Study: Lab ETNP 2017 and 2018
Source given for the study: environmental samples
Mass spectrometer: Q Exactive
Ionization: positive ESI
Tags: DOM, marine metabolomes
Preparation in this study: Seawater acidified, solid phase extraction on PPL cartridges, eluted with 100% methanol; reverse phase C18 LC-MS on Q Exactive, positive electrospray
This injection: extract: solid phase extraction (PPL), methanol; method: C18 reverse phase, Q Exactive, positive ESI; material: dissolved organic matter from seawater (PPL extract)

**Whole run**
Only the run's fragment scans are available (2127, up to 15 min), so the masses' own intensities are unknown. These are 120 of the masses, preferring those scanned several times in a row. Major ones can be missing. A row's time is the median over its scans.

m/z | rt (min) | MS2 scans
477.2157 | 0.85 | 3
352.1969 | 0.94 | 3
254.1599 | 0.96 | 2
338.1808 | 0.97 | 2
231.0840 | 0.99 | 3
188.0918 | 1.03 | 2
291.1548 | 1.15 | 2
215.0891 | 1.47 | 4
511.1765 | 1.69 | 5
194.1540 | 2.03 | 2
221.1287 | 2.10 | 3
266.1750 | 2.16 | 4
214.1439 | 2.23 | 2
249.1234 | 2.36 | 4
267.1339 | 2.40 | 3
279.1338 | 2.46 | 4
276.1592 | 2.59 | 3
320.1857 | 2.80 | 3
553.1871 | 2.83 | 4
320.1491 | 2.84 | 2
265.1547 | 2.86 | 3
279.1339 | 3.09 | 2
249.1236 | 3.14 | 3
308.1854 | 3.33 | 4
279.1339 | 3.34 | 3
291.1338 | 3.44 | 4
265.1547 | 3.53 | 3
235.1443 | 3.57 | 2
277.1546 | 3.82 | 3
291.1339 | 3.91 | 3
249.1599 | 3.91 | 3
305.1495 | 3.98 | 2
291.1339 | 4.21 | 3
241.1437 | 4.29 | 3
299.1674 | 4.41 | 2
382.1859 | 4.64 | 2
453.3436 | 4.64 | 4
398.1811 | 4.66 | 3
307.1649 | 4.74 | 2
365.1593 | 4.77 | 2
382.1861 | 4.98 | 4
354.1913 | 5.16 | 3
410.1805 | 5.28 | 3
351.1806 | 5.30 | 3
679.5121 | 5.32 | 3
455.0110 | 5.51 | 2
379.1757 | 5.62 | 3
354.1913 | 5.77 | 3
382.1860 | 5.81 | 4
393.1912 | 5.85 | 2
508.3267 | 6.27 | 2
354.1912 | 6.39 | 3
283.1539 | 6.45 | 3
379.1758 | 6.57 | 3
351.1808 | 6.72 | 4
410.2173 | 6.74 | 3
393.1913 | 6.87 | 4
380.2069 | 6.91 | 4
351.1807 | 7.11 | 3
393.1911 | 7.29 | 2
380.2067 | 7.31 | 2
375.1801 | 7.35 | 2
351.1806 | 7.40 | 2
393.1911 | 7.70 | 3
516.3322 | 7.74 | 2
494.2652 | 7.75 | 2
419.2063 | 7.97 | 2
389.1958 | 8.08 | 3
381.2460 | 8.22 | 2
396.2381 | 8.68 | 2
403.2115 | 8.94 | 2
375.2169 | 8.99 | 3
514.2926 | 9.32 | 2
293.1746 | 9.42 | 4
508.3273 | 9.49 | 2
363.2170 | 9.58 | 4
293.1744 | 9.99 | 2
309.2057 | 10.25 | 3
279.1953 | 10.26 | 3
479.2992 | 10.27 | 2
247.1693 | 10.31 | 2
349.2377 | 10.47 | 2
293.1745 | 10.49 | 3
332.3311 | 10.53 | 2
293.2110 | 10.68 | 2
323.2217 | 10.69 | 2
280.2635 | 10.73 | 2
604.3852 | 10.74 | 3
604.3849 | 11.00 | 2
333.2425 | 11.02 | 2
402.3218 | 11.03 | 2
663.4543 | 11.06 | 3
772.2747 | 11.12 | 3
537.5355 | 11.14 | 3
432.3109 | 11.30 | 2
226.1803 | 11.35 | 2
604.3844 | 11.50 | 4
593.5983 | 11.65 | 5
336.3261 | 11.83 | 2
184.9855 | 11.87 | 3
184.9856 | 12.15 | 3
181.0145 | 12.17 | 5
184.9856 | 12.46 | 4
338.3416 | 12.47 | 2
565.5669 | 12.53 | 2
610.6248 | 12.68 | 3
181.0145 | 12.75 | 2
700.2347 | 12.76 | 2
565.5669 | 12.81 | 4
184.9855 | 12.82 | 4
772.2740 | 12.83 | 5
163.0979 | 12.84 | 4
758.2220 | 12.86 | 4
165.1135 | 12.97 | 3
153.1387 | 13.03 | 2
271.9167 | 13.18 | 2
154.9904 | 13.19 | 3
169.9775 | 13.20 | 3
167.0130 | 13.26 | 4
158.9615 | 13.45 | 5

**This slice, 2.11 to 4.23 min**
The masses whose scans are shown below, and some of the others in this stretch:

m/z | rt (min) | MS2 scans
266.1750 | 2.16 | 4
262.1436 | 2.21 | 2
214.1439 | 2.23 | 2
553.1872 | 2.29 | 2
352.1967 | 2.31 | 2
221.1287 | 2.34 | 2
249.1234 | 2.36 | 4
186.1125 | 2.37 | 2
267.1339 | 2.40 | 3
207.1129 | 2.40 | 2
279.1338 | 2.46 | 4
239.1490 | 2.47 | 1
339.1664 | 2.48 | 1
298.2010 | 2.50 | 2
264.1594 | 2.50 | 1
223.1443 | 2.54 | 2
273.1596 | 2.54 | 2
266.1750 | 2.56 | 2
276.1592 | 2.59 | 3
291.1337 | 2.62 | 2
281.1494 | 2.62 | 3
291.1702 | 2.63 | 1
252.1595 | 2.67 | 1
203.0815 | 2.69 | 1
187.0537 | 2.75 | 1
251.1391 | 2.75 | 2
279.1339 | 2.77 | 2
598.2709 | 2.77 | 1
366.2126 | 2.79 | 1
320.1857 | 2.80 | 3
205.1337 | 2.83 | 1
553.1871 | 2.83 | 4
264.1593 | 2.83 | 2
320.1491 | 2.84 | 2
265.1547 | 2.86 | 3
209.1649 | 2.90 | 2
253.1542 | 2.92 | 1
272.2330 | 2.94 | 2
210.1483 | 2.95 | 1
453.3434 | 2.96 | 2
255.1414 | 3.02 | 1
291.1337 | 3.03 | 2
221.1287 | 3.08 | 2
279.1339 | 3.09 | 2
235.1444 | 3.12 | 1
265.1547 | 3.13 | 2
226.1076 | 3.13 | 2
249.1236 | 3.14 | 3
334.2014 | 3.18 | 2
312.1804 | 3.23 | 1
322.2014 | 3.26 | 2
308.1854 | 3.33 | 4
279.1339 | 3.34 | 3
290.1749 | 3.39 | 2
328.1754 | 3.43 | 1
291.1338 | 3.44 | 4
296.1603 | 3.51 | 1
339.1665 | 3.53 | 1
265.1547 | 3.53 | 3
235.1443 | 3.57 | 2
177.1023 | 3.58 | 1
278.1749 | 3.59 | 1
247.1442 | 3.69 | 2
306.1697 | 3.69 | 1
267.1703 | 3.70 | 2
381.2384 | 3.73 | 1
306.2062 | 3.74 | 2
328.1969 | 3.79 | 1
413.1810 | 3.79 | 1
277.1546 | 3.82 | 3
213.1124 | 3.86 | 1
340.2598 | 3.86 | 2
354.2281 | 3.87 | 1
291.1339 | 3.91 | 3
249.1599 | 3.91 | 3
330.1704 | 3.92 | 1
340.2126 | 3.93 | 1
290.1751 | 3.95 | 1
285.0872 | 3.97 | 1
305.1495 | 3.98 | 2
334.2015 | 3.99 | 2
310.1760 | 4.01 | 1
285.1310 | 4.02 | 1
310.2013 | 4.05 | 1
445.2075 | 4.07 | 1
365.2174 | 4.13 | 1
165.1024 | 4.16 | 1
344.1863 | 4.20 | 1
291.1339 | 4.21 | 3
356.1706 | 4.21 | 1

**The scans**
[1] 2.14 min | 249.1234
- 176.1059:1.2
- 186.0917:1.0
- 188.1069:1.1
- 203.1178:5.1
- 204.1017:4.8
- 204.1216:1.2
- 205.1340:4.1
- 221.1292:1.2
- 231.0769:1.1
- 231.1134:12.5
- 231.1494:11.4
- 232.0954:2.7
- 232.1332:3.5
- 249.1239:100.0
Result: Ion formula probably C13H17N2O3+.
Assigned peaks: 249.1239 C13H17N2O3+ (precursor); 231.1134 C13H15N2O2+ loss of H2O; 221.1292 C12H17N2O2+ loss of CO; 205.1340 C12H17N2O+ loss of CO2; 204.1017 C12H14NO2+ loss of CH3NO; 203.1178 C12H15N2O+ loss of CH2O2; 188.1069 C12H14NO+ loss of CH3NO2; 186.0917 C12H12NO+ loss of CH5NO2

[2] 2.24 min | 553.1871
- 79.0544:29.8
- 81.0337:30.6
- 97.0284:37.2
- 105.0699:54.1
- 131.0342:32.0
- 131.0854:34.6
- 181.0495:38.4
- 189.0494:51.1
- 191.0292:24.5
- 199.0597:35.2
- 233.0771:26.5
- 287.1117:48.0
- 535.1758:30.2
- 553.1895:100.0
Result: Precursor loses H2O to 535.1758. Small ions: 131.0854 C10H11+, 131.0342 C5H7O4+, 105.0699 C8H9+, 97.0284 C5H5O2+, 81.0337 C5H5O+, 79.0544 C6H7+. No formula scored well. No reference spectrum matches.

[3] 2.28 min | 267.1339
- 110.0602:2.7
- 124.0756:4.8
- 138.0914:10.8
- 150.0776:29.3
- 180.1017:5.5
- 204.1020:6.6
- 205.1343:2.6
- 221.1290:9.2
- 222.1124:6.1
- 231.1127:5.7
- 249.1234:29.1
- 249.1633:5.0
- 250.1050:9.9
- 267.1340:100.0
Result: Composition C13H19N2O4+; not identified further.
Assigned peaks: 267.1340 C13H19N2O4+ (precursor); 249.1234 C13H17N2O3+ loss of H2O; 231.1127 C13H15N2O2+ loss of 2 H2O; 222.1124 C12H16NO3+ loss of CH3NO; 221.1290 C12H17N2O2+ loss of CH2O2; 205.1343 C12H17N2O+ loss of CH2O3; 204.1020 C12H14NO2+ loss of CH5NO2; 180.1017 C10H14NO2+ loss of C3H5NO2; 138.0914 C8H12NO+; 124.0756 C7H10NO+; 110.0602 C6H8NO+

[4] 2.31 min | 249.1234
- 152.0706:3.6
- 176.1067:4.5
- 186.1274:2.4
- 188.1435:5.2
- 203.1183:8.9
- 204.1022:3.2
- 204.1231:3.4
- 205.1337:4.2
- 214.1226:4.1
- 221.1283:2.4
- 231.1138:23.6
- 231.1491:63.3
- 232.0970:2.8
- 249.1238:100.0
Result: Ion formula probably C13H17N2O3+.

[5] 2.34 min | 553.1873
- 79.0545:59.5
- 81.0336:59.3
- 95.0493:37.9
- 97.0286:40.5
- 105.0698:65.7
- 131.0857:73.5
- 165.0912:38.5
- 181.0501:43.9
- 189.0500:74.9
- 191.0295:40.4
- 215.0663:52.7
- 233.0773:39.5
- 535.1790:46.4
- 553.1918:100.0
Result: Formula candidates: C21H33N2O15+, score 0.80. The first would be C21H32N2O15 as [M+H]+. If C21H33N2O15+: assigned product ions: 233.0773 C8H13N2O6+, 215.0663 C8H11N2O5+, 191.0295 C5H7N2O6+, 189.0500 C6H9N2O5+, 181.0501 C9H9O4+, 165.0912 C10H13O2+, 131.0857 C10H11+, 105.0698 C8H9+, 97.0286 C5H5O2+, 95.0493 C6H7O+, 81.0336 C5H5O+, 79.0545 C6H7+. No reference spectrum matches.

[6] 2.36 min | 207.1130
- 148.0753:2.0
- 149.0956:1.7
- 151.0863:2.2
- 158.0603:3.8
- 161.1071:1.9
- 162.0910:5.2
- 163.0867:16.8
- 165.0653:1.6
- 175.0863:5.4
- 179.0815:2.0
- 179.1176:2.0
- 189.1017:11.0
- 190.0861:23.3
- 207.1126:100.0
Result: Composition C11H15N2O2+; not identified further.
Assigned peaks: 207.1126 C11H15N2O2+ (precursor); 190.0861 C11H12NO2+ loss of NH3; 189.1017 C11H13N2O+ loss of H2O; 179.1176 C10H15N2O+ loss of CO; 179.0815 C9H11N2O2+ loss of C2H4; 175.0863 C10H11N2O+ loss of CH4O; 165.0653 C8H9N2O2+ loss of C3H6; 163.0867 C9H11N2O+ loss of C2H4O; 162.0910 C10H12NO+ loss of CH3NO; 161.1071 C10H13N2+ loss of CH2O2; 158.0603 C10H8NO+; 151.0863 C8H11N2O+ loss of C3H4O; 149.0956 C10H13O+ loss of CH2N2O; 148.0753 C9H10NO+ loss of C2H5NO

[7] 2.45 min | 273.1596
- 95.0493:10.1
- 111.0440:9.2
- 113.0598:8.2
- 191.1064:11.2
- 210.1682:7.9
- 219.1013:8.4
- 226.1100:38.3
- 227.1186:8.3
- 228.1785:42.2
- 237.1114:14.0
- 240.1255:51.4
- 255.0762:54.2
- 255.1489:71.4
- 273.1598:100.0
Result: Ion C16H21N2O2+, likely [M+H]+ of C16H20N2O2; structure open.
Assigned peaks: 273.1598 C16H21N2O2+ (precursor); 255.1489 C16H19N2O+ loss of H2O; 240.1255 C15H16N2O+•; 227.1186 C14H15N2O+ loss of C2H6O; 226.1100 C14H14N2O+•; 191.1064 C12H15O2+ loss of C4H6N2; 113.0598 C6H9O2+; 111.0440 C6H7O2+; 95.0493 C6H7O+

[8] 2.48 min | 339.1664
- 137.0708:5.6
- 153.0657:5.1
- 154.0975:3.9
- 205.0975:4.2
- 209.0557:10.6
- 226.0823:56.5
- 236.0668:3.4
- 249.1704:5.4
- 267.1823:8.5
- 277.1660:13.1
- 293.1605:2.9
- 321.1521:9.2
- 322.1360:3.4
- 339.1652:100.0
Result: Ion formula probably C15H23N4O5+.
Assigned peaks: 339.1652 C15H23N4O5+ (precursor); 293.1605 C14H21N4O3+ loss of CH2O2; 277.1660 C14H21N4O2+ loss of CH2O3; 267.1823 C13H23N4O2+ loss of C2O3; 249.1704 C13H21N4O+ loss of C2H2O4; 236.0668 C10H10N3O4+; 226.0823 C9H12N3O4+; 209.0557 C9H9N2O4+; 205.0975 C11H13N2O2+; 154.0975 C7H12N3O+; 153.0657 C7H9N2O2+; 137.0708 C7H9N2O+

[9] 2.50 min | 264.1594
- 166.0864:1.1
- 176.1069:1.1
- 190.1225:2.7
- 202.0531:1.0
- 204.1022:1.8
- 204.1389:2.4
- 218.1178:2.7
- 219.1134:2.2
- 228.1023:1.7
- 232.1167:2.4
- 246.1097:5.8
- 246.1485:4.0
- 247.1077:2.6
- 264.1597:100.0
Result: Ion formula probably C15H22NO3+.
Assigned peaks: 264.1597 C15H22NO3+ (precursor); 246.1485 C15H20NO2+ loss of H2O; 218.1178 C13H16NO2+ loss of C2H6O; 204.1389 C13H18NO+ loss of C2H4O2; 204.1022 C12H14NO2+ loss of C3H8O; 190.1225 C12H16NO+ loss of C3H6O2; 176.1069 C11H14NO+ loss of C4H8O2; 166.0864 C9H12NO2+ loss of C6H10O

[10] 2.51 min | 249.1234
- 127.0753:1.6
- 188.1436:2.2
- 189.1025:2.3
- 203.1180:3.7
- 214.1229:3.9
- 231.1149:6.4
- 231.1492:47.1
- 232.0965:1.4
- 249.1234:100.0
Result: Composition C13H17N2O3+; not identified further.

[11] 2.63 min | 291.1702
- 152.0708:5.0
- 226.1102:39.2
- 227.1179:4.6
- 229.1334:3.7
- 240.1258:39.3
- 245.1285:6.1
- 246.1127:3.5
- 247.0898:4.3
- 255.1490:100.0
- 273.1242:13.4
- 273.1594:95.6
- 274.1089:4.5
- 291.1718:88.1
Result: Composition C16H23N2O3+; not identified further.
Assigned peaks: 291.1718 C16H23N2O3+ (precursor); 273.1594 C16H21N2O2+ loss of H2O; 255.1490 C16H19N2O+ loss of 2 H2O; 245.1285 C14H17N2O2+ loss of C2H6O; 240.1258 C15H16N2O+•; 227.1179 C14H15N2O+; 226.1102 C14H14N2O+•; 152.0708 C8H10NO2+

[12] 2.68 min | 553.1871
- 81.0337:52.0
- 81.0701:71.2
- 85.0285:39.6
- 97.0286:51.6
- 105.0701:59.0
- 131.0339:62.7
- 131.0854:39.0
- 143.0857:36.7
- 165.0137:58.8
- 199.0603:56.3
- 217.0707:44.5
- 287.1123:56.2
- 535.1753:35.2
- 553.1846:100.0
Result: C21H33N2O15+ fits the precursor's mass; [M+H]+ of C21H32N2O15. Structure not assigned.
Assigned peaks: 553.1846 C21H33N2O15+ (precursor); 535.1753 C21H31N2O14+ loss of H2O; 287.1123 C13H19O7+; 217.0707 C9H13O6+; 199.0603 C9H11O5+; 165.0137 C3H5N2O6+; 143.0857 C11H11+; 131.0854 C10H11+; 131.0339 C5H7O4+; 105.0701 C8H9+; 97.0286 C5H5O2+; 85.0285 C4H5O2+; 81.0701 C6H9+; 81.0337 C5H5O+

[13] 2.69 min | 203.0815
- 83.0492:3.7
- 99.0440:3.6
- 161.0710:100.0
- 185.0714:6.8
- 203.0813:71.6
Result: Composition C11H11N2O2+; not identified further.
Assigned peaks: 203.0813 C11H11N2O2+ (precursor); 185.0714 C11H9N2O+ loss of H2O; 161.0710 C9H9N2O+ loss of C2H2O

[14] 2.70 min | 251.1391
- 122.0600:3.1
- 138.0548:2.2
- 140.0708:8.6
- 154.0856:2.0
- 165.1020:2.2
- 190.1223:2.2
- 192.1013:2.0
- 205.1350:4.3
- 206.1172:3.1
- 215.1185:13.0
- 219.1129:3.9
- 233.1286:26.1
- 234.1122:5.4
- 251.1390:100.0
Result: Composition C13H19N2O3+; not identified further.
Assigned peaks: 251.1390 C13H19N2O3+ (precursor); 234.1122 C13H16NO3+ loss of NH3; 233.1286 C13H17N2O2+ loss of H2O; 219.1129 C12H15N2O2+ loss of CH4O; 215.1185 C13H15N2O+ loss of 2 H2O; 206.1172 C12H16NO2+ loss of CH3NO; 192.1013 C11H14NO2+ loss of C2H5NO; 190.1223 C12H16NO+ loss of CH3NO2; 165.1020 C9H13N2O+ loss of C4H6O2; 154.0856 C8H12NO2+ loss of C5H7NO; 140.0708 C7H10NO2+; 138.0548 C7H8NO2+; 122.0600 C7H8NO+

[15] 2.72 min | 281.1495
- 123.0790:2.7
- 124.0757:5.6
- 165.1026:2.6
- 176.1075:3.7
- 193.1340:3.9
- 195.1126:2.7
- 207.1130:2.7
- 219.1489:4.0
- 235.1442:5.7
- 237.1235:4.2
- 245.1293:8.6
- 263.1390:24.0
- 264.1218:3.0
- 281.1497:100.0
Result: Composition C14H21N2O4+; not identified further.
Assigned peaks: 281.1497 C14H21N2O4+ (precursor); 263.1390 C14H19N2O3+ loss of H2O; 245.1293 C14H17N2O2+ loss of 2 H2O; 237.1235 C12H17N2O3+ loss of C2H4O; 235.1442 C13H19N2O2+ loss of CH2O2; 219.1489 C13H19N2O+ loss of CH2O3; 207.1130 C11H15N2O2+ loss of C3H6O2; 195.1126 C10H15N2O2+ loss of C4H6O2; 193.1340 C11H17N2O+ loss of C3H4O3; 176.1075 C11H14NO+; 165.1026 C9H13N2O+; 124.0757 C7H10NO+

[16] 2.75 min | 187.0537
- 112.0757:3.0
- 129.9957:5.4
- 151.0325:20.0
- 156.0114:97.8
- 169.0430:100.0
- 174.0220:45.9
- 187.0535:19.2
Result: Ion C7H11N2O2S+, likely [M+H]+ of C7H10N2O2S; structure open.
Assigned peaks: 187.0535 C7H11N2O2S+ (precursor); 169.0430 C7H9N2OS+ loss of H2O; 156.0114 C6H6NO2S+ loss of CH5N; 151.0325 C7H7N2S+ loss of 2 H2O; 129.9957 C4H4NO2S+ loss of C3H7N
Candidates for C7H10N2O2S [M+H]+, with the chance of each: 0.47 2-(1-hydroxyethyl)-N-methyl-1,3-thiazole-4-carboxamide, CNC(=O)c1csc(C(C)O)n1; 0.53 none of these

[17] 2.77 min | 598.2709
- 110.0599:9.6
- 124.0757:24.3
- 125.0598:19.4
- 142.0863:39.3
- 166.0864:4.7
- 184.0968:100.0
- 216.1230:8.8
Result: Ion formula probably C25H44NO15+.
Assigned peaks: 216.1230 C10H18NO4+; 184.0968 C9H14NO3+; 166.0864 C9H12NO2+; 142.0863 C7H12NO2+; 125.0598 C7H9O2+; 124.0757 C7H10NO+; 110.0599 C6H8NO+

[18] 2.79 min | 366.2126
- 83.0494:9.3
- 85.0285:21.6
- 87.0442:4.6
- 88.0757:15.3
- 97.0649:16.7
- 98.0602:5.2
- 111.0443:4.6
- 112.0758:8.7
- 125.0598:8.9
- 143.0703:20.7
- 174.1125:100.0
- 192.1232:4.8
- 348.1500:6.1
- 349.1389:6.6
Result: Ion C16H32NO8+, likely [M+H]+ of C16H31NO8; structure open. Class: Organooxygen compounds.
Assigned peaks: 192.1232 C8H18NO4+; 174.1125 C8H16NO3+; 143.0703 C7H11O3+; 125.0598 C7H9O2+; 112.0758 C6H10NO+; 111.0443 C6H7O2+; 98.0602 C5H8NO+; 97.0649 C6H9O+; 88.0757 C4H10NO+; 87.0442 C4H7O2+; 85.0285 C4H5O2+; 83.0494 C5H7O+
Candidates for C16H31NO8 [M+H]+, with the chance of each: 0.07 COC1C(OC2C(C)OC(O)C(O)C2N(C)C)OC(C)C(O)C1OC (in silico); 0.05 COC1C(O)OC(C)C(OC2OC(C)C(O)C(N(C)C)C2O)C1OC (in silico); 0.04 COC1C(C)OC(OC2C(C)OC(O)C(O)C2N(C)C)C(OC)C1O; 0.84 none of these

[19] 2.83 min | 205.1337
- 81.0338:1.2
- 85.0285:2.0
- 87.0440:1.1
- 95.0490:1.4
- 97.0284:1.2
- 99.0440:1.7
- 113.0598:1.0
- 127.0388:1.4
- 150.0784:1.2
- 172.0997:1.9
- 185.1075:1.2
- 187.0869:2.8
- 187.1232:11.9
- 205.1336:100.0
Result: Ion formula probably C12H17N2O+.
Assigned peaks: 205.1336 C12H17N2O+ (precursor); 187.1232 C12H15N2+ loss of H2O; 172.0997 C11H12N2+•; 150.0784 C8H10N2O+•; 95.0490 C6H7O+; 81.0338 C5H5O+

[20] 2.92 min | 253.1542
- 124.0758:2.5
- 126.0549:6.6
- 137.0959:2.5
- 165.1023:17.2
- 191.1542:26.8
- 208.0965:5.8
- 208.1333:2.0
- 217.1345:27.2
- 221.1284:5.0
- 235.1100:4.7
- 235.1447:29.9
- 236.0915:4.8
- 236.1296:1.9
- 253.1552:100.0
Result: Best formula C13H20N2O3 as [M+H]+; not identified further.
Assigned peaks: 253.1552 C13H21N2O3+ (precursor); 235.1447 C13H19N2O2+ loss of H2O; 221.1284 C12H17N2O2+ loss of CH4O; 208.1333 C12H18NO2+ loss of CH3NO; 208.0965 C11H14NO3+ loss of C2H7N; 191.1542 C12H19N2+ loss of CH2O3; 165.1023 C9H13N2O+ loss of C4H8O2; 137.0959 C9H13O+; 126.0549 C6H8NO2+; 124.0758 C7H10NO+

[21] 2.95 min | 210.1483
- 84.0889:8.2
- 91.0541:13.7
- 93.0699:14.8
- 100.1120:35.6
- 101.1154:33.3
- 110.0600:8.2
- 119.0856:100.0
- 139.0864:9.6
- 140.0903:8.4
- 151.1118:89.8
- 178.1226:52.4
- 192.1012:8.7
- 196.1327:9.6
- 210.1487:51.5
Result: Composition C12H20NO2+; not identified further.
Assigned peaks: 210.1487 C12H20NO2+ (precursor); 196.1327 C11H18NO2+ loss of CH2; 178.1226 C11H16NO+ loss of CH4O; 151.1118 C10H15O+ loss of C2H5NO; 119.0856 C9H11+ loss of C3H9NO2; 110.0600 C6H8NO+; 100.1120 C6H14N+; 93.0699 C7H9+; 91.0541 C7H7+

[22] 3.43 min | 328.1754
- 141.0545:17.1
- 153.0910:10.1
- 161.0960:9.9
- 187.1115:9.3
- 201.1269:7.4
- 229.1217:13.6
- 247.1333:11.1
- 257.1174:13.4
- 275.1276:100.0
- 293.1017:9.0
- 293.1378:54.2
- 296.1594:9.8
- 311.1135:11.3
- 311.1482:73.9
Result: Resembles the [M+NH4]+ spectrum of Isolactarorufin (CC1(C)CC2C(C1)C(C)(O)C13CC1(COC3=O)C2O, m/z 284.1856); the precursor differs by +CO2. That gives C16H22O6 ([M+NH4]+). The scaffold is a hypothesis.
Assigned peaks: 311.1482 C16H23O6+ loss of NH3; 293.1378 C16H21O5+ loss of H2O + NH3; 275.1276 C16H19O4+ loss of 2 H2O + NH3; 257.1174 C16H17O3+; 247.1333 C15H19O3+; 229.1217 C15H17O2+; 161.0960 C11H13O+

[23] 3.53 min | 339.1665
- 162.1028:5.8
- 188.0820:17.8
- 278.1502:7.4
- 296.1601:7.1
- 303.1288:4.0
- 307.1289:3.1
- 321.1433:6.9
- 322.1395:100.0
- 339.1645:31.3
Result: Ion C15H23N4O5+, likely [M+H]+ of C15H22N4O5; structure open.
Assigned peaks: 339.1645 C15H23N4O5+ (precursor); 322.1395 C15H20N3O5+ loss of NH3; 296.1601 C14H22N3O4+ loss of HNCO; 278.1502 C14H20N3O3+ loss of CH3NO2; 188.0820 C10H10N3O+; 162.1028 C9H12N3+
Candidates for C15H22N4O5 [M+H]+, with the chance of each: 0.14 Cc1cc2nc(NC(N)=O)n(CC(O)C(O)C(O)CO)c2cc1C (in silico); 0.86 none of these

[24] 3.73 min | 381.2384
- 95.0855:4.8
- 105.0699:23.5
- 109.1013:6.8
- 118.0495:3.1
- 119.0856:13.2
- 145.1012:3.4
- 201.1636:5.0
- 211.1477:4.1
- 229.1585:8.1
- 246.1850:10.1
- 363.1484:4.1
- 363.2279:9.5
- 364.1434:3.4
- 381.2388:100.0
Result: Ion formula probably C20H33N2O5+. This scan alone may not settle the call.
Assigned peaks: 381.2388 C20H33N2O5+ (precursor); 363.2279 C20H31N2O4+ loss of H2O; 246.1850 C16H24NO+; 229.1585 C16H21O+; 201.1636 C15H21+; 119.0856 C9H11+; 118.0495 C4H8NO3+; 109.1013 C8H13+; 105.0699 C8H9+; 95.0855 C7H11+

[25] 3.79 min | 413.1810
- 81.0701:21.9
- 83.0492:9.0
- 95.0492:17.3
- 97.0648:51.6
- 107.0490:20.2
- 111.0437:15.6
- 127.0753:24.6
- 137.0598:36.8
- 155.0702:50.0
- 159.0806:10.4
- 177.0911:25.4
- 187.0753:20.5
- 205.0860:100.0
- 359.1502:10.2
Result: Ion C20H29O9+, likely [M+H]+ of C20H28O9; structure open.
Assigned peaks: 205.0860 C12H13O3+; 187.0753 C12H11O2+; 177.0911 C11H13O2+; 159.0806 C11H11O+; 155.0702 C8H11O3+; 137.0598 C8H9O2+; 127.0753 C7H11O2+; 111.0437 C6H7O2+; 107.0490 C7H7O+; 97.0648 C6H9O+; 95.0492 C6H7O+; 83.0492 C5H7O+; 81.0701 C6H9+

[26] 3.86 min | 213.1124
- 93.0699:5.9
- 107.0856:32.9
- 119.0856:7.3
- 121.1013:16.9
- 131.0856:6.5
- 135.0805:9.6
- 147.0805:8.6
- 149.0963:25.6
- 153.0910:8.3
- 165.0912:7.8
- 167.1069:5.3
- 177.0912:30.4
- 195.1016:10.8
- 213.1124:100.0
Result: Ion C11H17O4+, likely [M+H]+ of C11H16O4; structure open.
Assigned peaks: 213.1124 C11H17O4+ (precursor); 195.1016 C11H15O3+ loss of H2O; 177.0912 C11H13O2+ loss of 2 H2O; 167.1069 C10H15O2+ loss of CH2O2; 165.0912 C10H13O2+ loss of CH4O2; 153.0910 C9H13O2+ loss of C2H4O2; 149.0963 C10H13O+ loss of CH2O2 + H2O; 147.0805 C10H11O+; 131.0856 C10H11+; 119.0856 C9H11+ loss of C2H6O4; 107.0856 C8H11+; 93.0699 C7H9+

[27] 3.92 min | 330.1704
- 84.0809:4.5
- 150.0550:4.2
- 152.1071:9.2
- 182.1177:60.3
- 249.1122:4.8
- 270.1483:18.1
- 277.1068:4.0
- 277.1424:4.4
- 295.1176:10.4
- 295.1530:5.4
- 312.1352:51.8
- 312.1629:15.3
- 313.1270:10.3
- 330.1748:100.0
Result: Ion formula probably C19H24NO4+.
Assigned peaks: 312.1352 C19H20O4+•; 277.1424 C16H21O4+ loss of C3H3N; 270.1483 C17H20NO2+ loss of C2H4O2; 249.1122 C14H17O4+ loss of C5H7N; 182.1177 C10H16NO2+; 152.1071 C9H14NO+; 150.0550 C8H8NO2+; 84.0809 C5H10N+

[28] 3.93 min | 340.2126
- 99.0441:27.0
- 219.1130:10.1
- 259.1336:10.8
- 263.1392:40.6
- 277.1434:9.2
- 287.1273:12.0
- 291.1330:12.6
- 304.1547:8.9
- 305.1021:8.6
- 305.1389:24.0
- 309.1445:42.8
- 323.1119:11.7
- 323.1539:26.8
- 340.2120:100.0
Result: Ion formula probably C18H30NO5+. Another ion of the same compound would help confirm this.

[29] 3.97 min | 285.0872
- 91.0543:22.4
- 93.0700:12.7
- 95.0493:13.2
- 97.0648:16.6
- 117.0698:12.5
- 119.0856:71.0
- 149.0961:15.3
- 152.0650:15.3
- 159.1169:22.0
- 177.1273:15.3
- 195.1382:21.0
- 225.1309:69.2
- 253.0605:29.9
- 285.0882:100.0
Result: Precursor loses CH4O to 253.0605. Small ions: 159.1169 C12H15+, 149.0961 C10H13O+, 119.0856 C9H11+, 117.0698 C9H9+, 97.0648 C6H9O+, 95.0493 C6H7O+, 93.0700 C7H9+, 91.0543 C7H7+. Possible markers: 91.0543 (benzyl or tropylium). No formula scored well. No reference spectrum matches.

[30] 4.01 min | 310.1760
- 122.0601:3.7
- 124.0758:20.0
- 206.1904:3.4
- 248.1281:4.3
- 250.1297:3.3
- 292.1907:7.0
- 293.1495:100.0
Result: Ion formula probably C15H24N3O4+.
Assigned peaks: 293.1495 C15H21N2O4+ loss of NH3; 248.1281 C14H18NO3+ loss of CH6N2O; 124.0758 C7H10NO+

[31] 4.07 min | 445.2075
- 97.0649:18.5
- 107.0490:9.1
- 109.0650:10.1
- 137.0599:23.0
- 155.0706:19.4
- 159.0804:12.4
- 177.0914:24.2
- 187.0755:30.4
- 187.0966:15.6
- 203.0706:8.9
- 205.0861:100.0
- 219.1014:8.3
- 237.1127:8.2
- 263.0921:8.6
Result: Formula candidates: C21H33O10+, score 0.87. The first would be C21H32O10 as [M+H]+. If C21H33O10+: fragment formulas: 237.1127 C13H17O4+, 219.1014 C13H15O3+, 205.0861 C12H13O3+, 203.0706 C12H11O3+, 187.0966 C9H15O4+, 187.0755 C12H11O2+, 177.0914 C11H13O2+, 159.0804 C11H11O+, 155.0706 C8H11O3+, 137.0599 C8H9O2+, 109.0650 C7H9O+, 107.0490 C7H7O+, 97.0649 C6H9O+. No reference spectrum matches.

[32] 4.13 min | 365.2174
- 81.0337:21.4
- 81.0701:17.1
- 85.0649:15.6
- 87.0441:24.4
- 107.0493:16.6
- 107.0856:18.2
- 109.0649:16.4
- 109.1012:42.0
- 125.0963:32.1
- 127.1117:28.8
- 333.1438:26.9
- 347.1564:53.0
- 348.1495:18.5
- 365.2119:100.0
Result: Small ions: 127.1117 C8H15O+, 125.0963 C8H13O+, 109.1012 C8H13+, 109.0649 C7H9O+, 107.0856 C8H11+, 107.0493 C7H7O+, 87.0441 C4H7O2+, 85.0649 C5H9O+, 81.0701 C6H9+, 81.0337 C5H5O+. No formula scored well. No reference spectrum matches.

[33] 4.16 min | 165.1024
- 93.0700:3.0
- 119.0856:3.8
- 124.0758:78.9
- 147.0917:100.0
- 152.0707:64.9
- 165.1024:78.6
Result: Composition C9H13N2O+; not identified further. Class: Pyridines and derivatives.
Assigned peaks: 165.1024 C9H13N2O+ (precursor); 147.0917 C9H11N2+ loss of H2O; 124.0758 C7H10NO+ loss of C2H3N

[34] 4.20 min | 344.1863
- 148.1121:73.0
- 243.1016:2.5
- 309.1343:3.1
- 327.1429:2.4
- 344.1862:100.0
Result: Ion formula probably C20H26NO4+.
Assigned peaks: 344.1862 C20H26NO4+ (precursor); 148.1121 C10H14N+

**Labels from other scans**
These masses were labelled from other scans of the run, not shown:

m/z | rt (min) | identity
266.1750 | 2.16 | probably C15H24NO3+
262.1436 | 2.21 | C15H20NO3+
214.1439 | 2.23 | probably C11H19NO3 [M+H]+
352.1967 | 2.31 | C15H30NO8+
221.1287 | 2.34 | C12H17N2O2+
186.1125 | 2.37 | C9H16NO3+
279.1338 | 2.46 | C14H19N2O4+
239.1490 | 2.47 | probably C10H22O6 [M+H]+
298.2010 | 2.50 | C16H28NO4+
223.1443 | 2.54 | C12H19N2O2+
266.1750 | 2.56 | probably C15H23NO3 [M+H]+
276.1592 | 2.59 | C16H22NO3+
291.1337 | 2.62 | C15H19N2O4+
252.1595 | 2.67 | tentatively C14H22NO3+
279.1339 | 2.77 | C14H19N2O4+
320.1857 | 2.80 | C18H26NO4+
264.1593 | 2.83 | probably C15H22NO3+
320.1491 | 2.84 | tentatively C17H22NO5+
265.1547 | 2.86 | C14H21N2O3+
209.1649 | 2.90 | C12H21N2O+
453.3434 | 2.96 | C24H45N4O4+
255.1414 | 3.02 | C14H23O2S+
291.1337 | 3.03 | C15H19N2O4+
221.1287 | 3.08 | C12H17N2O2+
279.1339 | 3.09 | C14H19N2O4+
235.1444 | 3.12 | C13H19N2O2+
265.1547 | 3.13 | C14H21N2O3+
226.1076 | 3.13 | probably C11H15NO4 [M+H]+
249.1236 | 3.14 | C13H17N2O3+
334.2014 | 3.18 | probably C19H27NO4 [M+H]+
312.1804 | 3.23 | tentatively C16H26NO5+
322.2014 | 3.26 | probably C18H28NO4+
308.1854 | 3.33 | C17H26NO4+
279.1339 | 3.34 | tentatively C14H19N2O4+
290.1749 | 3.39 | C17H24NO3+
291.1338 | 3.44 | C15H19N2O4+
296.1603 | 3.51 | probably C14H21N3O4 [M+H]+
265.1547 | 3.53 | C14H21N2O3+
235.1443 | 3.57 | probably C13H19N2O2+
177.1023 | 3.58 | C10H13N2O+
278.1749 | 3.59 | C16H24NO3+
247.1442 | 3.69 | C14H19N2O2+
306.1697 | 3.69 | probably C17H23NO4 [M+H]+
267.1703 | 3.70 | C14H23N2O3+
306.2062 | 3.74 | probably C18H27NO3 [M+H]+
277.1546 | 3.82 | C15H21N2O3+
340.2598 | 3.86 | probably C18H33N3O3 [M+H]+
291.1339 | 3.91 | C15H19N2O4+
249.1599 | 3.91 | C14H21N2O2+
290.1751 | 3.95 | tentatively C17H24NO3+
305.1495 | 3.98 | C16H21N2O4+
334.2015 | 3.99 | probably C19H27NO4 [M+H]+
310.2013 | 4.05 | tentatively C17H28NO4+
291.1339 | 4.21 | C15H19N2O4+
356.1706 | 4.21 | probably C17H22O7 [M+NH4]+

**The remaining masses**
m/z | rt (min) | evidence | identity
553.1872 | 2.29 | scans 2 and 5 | unknown
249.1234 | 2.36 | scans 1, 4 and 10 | tentatively C13H17N2O3+
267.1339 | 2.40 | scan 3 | C13H19N2O4+
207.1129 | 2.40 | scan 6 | C11H15N2O2+
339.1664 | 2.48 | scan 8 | tentatively C15H23N4O5+
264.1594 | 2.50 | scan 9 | tentatively C15H22NO3+
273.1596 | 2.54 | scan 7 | probably C16H20N2O2 [M+H]+
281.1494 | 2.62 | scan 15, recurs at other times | C14H21N2O4+ (perhaps background, or a peak's tail)
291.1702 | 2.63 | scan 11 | C16H23N2O3+
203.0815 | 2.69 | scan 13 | C11H11N2O2+
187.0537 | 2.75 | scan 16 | probably C7H10N2O2S [M+H]+
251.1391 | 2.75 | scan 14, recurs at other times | C13H19N2O3+ (perhaps background, or a peak's tail)
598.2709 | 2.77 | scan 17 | tentatively C25H44NO15+
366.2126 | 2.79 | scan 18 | probably C16H31NO8 [M+H]+
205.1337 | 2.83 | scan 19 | tentatively C12H17N2O+
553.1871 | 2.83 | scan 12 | probably C21H32N2O15 [M+H]+
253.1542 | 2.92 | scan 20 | probably C13H20N2O3 [M+H]+
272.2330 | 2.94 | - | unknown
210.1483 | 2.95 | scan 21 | C12H20NO2+
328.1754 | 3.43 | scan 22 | probably C16H22O6 [M+NH4]+
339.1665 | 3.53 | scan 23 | probably C15H22N4O5 [M+H]+
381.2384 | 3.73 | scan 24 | tentatively C20H33N2O5+
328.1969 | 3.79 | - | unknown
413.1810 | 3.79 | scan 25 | probably C20H28O9 [M+H]+
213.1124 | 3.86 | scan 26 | probably C11H16O4 [M+H]+
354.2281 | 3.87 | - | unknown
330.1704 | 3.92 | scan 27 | tentatively C19H24NO4+
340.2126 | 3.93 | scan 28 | tentatively C18H30NO5+
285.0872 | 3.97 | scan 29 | unknown
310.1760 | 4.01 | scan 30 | tentatively C15H24N3O4+
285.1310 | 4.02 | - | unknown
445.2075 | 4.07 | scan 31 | unknown
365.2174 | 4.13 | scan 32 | unknown
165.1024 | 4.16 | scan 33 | C9H13N2O+
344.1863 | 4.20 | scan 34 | tentatively C20H26NO4+